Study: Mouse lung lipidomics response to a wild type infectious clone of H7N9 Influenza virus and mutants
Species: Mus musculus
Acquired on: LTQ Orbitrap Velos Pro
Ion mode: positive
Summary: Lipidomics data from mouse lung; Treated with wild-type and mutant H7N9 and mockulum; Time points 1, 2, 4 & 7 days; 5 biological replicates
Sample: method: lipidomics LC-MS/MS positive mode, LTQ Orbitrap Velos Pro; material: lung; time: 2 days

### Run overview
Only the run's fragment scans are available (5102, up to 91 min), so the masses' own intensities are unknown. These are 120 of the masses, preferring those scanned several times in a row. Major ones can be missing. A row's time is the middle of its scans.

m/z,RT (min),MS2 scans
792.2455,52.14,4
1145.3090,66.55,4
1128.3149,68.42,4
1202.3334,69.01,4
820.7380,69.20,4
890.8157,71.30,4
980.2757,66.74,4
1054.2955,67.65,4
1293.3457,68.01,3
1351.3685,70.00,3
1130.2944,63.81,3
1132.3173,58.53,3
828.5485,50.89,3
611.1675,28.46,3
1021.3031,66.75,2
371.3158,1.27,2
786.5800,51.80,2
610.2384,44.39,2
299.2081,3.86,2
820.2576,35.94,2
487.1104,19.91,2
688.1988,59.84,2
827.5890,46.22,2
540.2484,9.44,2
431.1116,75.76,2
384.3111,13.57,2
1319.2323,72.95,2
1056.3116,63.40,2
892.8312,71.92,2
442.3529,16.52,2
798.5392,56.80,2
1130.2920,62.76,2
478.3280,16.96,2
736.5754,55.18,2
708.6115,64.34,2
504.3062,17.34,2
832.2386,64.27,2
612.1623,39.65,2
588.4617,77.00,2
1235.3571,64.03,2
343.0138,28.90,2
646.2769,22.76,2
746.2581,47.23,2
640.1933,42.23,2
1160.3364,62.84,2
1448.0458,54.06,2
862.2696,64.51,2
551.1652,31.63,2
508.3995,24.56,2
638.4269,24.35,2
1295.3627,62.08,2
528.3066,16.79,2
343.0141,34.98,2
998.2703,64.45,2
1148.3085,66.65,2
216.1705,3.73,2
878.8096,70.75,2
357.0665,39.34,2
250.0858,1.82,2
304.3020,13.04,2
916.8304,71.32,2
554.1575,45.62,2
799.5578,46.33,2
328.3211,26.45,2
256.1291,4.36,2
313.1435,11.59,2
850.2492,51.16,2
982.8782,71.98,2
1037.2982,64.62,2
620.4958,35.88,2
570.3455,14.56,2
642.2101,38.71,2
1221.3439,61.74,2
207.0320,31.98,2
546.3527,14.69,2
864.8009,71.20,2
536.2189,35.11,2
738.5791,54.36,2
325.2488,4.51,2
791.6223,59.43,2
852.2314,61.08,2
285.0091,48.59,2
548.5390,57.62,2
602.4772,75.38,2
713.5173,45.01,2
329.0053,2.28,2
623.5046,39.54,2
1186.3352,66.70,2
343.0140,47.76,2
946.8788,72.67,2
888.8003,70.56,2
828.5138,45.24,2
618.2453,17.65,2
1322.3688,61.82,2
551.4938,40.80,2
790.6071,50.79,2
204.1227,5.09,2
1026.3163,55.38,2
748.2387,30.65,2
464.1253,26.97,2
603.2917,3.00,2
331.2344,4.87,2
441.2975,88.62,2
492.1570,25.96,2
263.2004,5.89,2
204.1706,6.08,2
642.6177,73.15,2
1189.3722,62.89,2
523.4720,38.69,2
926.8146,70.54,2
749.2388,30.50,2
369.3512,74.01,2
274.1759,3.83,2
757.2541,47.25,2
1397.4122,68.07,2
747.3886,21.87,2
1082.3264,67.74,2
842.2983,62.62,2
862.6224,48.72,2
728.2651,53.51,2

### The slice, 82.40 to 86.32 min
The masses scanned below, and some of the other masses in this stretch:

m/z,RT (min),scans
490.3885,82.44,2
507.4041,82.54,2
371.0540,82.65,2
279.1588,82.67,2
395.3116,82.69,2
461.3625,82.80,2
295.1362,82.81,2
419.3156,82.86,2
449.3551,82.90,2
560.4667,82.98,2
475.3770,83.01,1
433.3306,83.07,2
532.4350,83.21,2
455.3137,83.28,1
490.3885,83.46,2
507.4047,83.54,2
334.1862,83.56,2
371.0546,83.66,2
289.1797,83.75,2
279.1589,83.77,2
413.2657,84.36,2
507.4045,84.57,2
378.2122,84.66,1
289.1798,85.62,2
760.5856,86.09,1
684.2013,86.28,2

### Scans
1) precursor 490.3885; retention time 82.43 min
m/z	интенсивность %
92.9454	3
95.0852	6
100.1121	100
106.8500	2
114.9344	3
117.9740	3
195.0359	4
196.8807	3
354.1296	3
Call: Tentative composition C30H52NO4+. A better scan would help confirm this.
Fragment ions: 100.1121: C6H14N+; 95.0852: C7H11+

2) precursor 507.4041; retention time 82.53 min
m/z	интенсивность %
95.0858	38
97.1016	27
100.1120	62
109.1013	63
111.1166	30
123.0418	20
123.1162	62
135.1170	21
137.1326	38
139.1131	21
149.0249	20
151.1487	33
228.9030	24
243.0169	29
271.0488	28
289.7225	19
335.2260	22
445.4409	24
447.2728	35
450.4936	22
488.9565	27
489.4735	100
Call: By mass alone: 151.1487 C11H19+, 137.1326 C10H17+, 135.1170 C10H15+, 123.1162 C9H15+, 111.1166 C8H15+, 109.1013 C8H13+, 100.1120 C6H14N+, 97.1016 C7H13+, 95.0858 C7H11+. Formula: undetermined. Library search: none.

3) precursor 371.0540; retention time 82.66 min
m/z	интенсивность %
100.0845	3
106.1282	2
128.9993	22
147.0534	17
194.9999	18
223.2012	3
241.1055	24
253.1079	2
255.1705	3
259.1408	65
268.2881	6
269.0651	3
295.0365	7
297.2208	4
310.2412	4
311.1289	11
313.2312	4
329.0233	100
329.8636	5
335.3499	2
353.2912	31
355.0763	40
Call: Likely metal adduct ion. A better scan would help confirm this.

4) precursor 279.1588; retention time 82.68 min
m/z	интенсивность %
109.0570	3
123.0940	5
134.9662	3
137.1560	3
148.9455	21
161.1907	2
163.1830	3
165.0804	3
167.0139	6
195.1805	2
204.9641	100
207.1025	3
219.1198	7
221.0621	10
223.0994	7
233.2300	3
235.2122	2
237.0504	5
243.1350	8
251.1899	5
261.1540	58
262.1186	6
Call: Tentative composition C16H23O4+. Some main peaks are unassigned, so the spectrum may be mixed.

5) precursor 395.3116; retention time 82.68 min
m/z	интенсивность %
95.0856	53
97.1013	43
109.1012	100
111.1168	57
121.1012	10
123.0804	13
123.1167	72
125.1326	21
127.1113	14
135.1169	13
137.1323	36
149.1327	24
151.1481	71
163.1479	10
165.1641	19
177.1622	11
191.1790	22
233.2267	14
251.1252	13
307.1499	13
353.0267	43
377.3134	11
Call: By mass alone: 165.1641 C12H21+, 163.1479 C12H19+, 151.1481 C11H19+, 149.1327 C11H17+, 137.1323 C10H17+, 135.1169 C10H15+, 125.1326 C9H17+, 123.1167 C9H15+, 123.0804 C8H11O+, 121.1012 C9H13+, 111.1168 C8H15+, 109.1012 C8H13+, 97.1013 C7H13+, 95.0856 C7H11+. Formula: undetermined. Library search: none.

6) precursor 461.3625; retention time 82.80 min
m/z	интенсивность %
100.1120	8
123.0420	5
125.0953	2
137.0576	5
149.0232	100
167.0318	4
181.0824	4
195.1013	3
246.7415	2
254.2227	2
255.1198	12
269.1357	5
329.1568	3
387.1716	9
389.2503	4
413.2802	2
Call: C29H49O4+; most likely C29H48O4 as [M+H]+. No structure assigned. Likely class: Benzene and substituted derivatives. A better scan would help confirm this.
Candidates for C29H48O4 [M+H]+, with the chance of each: 1-O-decyl 2-O-undecyl benzene-1,2-dicarboxylate, CCCCCCCCCCCOC(=O)c1ccccc1C(=O)OCCCCCCCCCC 13%; 2-henicosoxycarbonylbenzoic acid, CCCCCCCCCCCCCCCCCCCCCOC(=O)c1ccccc1C(=O)O 8%; none of these 79%
Fragment ions: 149.0232: C8H5O3+

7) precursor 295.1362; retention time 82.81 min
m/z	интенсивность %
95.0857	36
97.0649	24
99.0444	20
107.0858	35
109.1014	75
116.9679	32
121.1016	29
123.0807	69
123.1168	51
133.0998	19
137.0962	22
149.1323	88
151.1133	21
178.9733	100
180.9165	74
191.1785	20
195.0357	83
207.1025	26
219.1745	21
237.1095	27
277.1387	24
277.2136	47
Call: By mass alone: 149.1323 C11H17+, 137.0962 C9H13O+, 123.1168 C9H15+, 123.0807 C8H11O+, 121.1016 C9H13+, 109.1014 C8H13+, 107.0858 C8H11+, 99.0444 C5H7O2+, 97.0649 C6H9O+, 95.0857 C7H11+. Formula: undetermined. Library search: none.

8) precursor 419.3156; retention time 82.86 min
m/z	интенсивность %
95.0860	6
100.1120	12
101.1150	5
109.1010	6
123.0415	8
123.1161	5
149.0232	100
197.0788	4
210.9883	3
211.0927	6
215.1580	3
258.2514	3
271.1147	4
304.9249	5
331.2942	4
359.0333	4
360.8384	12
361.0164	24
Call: Tentatively Diisononyl phthalate, CC(C)CCCCCCOC(=O)c1ccccc1C(=O)OCCCCCCC(C)C or a related isomer (C26H42O4, [M+H]+).
Candidates for C26H42O4 [M+H]+, with the chance of each: Diisononyl phthalate, CC(C)CCCCCCOC(=O)c1ccccc1C(=O)OCCCCCCC(C)C 49%; none of these 51%
Fragment ions: 149.0232: C8H5O3+; 123.1161: C9H15+; 109.1010: C8H13+; 95.0860: C7H11+

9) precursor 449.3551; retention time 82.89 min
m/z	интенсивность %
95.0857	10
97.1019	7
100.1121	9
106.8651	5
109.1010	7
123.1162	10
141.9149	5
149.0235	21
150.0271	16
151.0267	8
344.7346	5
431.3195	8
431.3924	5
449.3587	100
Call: By mass alone: 123.1162 C9H15+, 109.1010 C8H13+, 100.1121 C6H14N+, 97.1019 C7H13+, 95.0857 C7H11+. Formula: undetermined. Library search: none.

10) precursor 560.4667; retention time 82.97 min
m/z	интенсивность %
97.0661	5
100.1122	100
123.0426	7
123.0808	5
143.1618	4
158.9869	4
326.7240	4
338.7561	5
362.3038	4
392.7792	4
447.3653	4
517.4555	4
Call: Tentative composition C35H62NO4+. A better scan would help confirm this.
Fragment ions: 123.0808: C8H11O+; 100.1122: C6H14N+

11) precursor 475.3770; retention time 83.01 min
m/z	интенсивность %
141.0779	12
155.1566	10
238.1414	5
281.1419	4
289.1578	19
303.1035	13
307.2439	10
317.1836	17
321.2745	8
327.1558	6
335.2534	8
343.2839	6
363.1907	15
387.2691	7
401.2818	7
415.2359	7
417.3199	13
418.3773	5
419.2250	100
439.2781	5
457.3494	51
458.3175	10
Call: Tentative composition C30H51O4+. This ion alone may not settle the call. Some main peaks are unassigned, so the spectrum may be mixed.

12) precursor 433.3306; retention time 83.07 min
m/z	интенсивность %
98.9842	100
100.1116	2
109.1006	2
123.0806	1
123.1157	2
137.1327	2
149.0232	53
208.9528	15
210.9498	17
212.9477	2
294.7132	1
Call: Tentative composition C27H45O4+. Some main peaks are unassigned, so the spectrum may be mixed.

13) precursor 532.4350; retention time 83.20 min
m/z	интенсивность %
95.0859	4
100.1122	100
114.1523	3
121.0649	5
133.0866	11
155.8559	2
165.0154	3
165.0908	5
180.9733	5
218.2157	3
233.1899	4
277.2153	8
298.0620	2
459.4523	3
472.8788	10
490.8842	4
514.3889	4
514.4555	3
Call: Tentative composition C33H58NO4+. A better scan would help confirm this.
Fragment ions: 277.2153: C18H29O2+; 165.0908: C10H13O2+; 121.0649: C8H9O+; 100.1122: C6H14N+

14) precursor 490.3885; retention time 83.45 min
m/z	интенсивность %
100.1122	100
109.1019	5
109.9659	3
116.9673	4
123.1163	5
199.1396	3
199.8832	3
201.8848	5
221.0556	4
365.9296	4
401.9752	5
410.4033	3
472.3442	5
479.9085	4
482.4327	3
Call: Tentative composition C30H52NO4+. A better scan would help confirm this.
Candidates, with the chance of each: Hederagenin, CC1(C)CCC2(C(=O)O)CCC3(C)C(=CCC4C5(C)CCC(O)C(C)(CO)C5CCC43C)C2C1 as [M+NH4]+ 8%; CC(CCC(=O)O)C1CCC2C3CCC4CC(OC(=O)CCCN(C)C)CCC4(C)C3CCC12C as [M+H]+ 3%; Maslinic acid, CC1(C)CCC2(C(=O)O)CCC3(C)C(=CCC4C5(C)CC(O)C(O)C(C)(C)C5CCC43C)C2C1 as [M+NH4]+ 3%; none of these 86%
Fragment ions: 123.1163: C9H15+; 109.1019: C8H13+; 100.1122: C6H14N+

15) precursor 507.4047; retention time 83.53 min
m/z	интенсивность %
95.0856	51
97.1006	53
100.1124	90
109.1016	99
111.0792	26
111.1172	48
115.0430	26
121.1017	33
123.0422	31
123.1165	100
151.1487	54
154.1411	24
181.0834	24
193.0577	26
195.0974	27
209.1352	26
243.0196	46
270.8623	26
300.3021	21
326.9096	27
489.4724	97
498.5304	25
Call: By mass alone: 151.1487 C11H19+, 123.1165 C9H15+, 121.1017 C9H13+, 111.1172 C8H15+, 109.1016 C8H13+, 100.1124 C6H14N+, 97.1006 C7H13+, 95.0856 C7H11+. Formula: undetermined. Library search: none.

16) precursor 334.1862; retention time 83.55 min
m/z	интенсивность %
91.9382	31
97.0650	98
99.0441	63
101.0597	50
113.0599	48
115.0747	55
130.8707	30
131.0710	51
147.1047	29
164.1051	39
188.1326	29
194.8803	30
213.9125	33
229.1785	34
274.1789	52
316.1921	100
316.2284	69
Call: Tentative composition C15H28NO7+. The call may need more than this one scan.
Fragment ions: 131.0710: C6H11O3+; 115.0747: C6H11O2+; 113.0599: C6H9O2+; 101.0597: C5H9O2+; 99.0441: C5H7O2+; 97.0650: C6H9O+

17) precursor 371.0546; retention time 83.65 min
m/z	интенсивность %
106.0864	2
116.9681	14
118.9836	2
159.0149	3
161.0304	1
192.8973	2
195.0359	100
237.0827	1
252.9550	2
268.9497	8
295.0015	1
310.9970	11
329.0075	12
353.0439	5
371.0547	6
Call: Likely metal adduct ion.

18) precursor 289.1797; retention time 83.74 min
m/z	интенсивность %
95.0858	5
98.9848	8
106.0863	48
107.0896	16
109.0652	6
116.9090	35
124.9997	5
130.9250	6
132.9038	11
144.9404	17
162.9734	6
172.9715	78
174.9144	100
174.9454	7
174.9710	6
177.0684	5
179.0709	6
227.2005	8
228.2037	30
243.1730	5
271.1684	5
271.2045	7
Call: By mass alone: 109.0652 C7H9O+. Formula: undetermined. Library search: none.

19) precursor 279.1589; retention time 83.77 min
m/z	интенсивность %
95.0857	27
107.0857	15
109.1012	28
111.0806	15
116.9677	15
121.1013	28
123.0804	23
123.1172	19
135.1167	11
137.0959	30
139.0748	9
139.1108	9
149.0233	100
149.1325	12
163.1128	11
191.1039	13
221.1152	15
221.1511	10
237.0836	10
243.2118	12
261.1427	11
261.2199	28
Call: Tentatively Dibutyl phthalate, CCCCOC(=O)c1ccccc1C(=O)OCCCC or a related isomer (C16H22O4, [M+H]+). Likely class: Benzene and substituted derivatives.
Fragment ions: 163.1128: C11H15O+; 149.1325: C11H17+; 149.0233: C8H5O3+; 139.1108: C9H15O+; 139.0748: C8H11O2+; 137.0959: C9H13O+; 135.1167: C10H15+; 123.1172: C9H15+; 123.0804: C8H11O+; 121.1013: C9H13+; 111.0806: C7H11O+; 109.1012: C8H13+; 107.0857: C8H11+; 95.0857: C7H11+

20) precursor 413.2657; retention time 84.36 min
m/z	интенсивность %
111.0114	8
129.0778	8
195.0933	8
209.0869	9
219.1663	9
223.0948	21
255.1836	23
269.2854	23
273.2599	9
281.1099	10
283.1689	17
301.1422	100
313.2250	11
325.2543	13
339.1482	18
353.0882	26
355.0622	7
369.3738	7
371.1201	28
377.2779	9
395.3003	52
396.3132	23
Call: Tentative composition C24H38NaO4+.

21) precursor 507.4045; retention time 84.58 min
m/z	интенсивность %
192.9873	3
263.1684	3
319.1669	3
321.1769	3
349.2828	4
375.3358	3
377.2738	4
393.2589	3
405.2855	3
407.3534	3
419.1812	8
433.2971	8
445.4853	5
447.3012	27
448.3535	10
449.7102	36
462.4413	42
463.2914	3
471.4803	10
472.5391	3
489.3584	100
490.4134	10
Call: Tentative composition C31H55O5+. A better scan would help confirm this. Some main peaks are unassigned, so the spectrum may be mixed.

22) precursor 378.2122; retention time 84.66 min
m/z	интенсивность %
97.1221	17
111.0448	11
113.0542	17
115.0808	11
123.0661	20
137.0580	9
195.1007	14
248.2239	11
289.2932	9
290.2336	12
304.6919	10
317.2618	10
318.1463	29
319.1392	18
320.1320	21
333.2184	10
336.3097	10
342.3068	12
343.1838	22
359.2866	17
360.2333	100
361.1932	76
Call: Precursor loses C3H9N to 319.1392. By mass alone: 111.0448 C6H7O2+. Formula: undetermined. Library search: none.

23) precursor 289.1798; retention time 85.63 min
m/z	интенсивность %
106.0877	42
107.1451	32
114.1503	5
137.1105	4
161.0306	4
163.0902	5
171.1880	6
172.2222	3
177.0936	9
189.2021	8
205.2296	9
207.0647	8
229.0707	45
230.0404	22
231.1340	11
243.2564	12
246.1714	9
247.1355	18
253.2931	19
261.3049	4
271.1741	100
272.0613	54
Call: Tentative composition C18H25O3+. The call may need more than this one scan. Some main peaks are unassigned, so the spectrum may be mixed.

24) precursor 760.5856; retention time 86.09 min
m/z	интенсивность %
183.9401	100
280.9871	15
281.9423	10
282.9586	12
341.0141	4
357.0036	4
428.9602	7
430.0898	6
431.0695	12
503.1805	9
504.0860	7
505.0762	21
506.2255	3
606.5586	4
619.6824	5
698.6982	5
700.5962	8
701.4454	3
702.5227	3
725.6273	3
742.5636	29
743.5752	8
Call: Tentative composition C42H83NO8P+.

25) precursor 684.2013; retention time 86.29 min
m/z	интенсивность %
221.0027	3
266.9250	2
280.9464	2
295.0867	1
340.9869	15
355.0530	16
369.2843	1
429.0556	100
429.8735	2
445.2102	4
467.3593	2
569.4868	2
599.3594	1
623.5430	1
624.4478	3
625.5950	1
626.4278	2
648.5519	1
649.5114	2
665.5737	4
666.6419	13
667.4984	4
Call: Likely siloxane background ion. A better scan would help confirm this.

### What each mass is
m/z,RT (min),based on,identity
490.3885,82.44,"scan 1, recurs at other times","tentatively C30H52NO4+ (perhaps background, or a peak's tail)"
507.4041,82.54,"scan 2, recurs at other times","unlabelled (perhaps background, or a peak's tail)"
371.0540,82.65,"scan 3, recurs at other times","probably a metal adduct ion (perhaps background, or a peak's tail)"
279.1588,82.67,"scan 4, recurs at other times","tentatively C16H23O4+ (the spectrum may be mixed) (perhaps background, or a peak's tail)"
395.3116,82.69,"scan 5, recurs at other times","unlabelled (perhaps background, or a peak's tail)"
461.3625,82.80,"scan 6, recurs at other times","probably C29H48O4 [M+H]+ (perhaps background, or a peak's tail)"
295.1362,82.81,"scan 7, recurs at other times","unlabelled (perhaps background, or a peak's tail)"
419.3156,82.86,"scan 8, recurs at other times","tentatively Diisononyl phthalate or an isomer, C26H42O4 [M+H]+, usually a lab contaminant (perhaps background, or a peak's tail)"
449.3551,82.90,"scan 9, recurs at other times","unlabelled (perhaps background, or a peak's tail)"
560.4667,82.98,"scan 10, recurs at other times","tentatively C35H62NO4+ (perhaps background, or a peak's tail)"
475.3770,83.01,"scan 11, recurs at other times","tentatively C30H51O4+ (the spectrum may be mixed) (perhaps background, or a peak's tail)"
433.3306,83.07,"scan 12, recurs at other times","tentatively C27H45O4+ (the spectrum may be mixed) (perhaps background, or a peak's tail)"
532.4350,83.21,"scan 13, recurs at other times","tentatively C33H58NO4+ (perhaps background, or a peak's tail)"
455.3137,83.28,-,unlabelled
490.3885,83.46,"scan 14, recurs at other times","tentatively C30H52NO4+ (perhaps background, or a peak's tail)"
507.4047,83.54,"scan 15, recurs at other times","unlabelled (perhaps background, or a peak's tail)"
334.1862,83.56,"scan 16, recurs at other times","tentatively C15H28NO7+ (perhaps background, or a peak's tail)"
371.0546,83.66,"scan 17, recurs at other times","probably a metal adduct ion (perhaps background, or a peak's tail)"
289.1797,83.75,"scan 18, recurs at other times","unlabelled (perhaps background, or a peak's tail)"
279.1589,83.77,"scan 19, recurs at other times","tentatively Dibutyl phthalate or an isomer, C16H22O4 [M+H]+, usually a lab contaminant (perhaps background, or a peak's tail)"
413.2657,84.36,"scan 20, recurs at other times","tentatively C24H38NaO4+ (perhaps background, or a peak's tail)"
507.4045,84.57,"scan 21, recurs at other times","tentatively C31H55O5+ (the spectrum may be mixed) (perhaps background, or a peak's tail)"
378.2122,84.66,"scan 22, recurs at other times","unlabelled (perhaps background, or a peak's tail)"
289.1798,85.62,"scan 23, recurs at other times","tentatively C18H25O3+ (the spectrum may be mixed) (perhaps background, or a peak's tail)"
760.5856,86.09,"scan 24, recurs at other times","tentatively C42H83NO8P+ (perhaps background, or a peak's tail)"
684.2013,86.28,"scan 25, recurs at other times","probably a siloxane background ion (perhaps background, or a peak's tail)"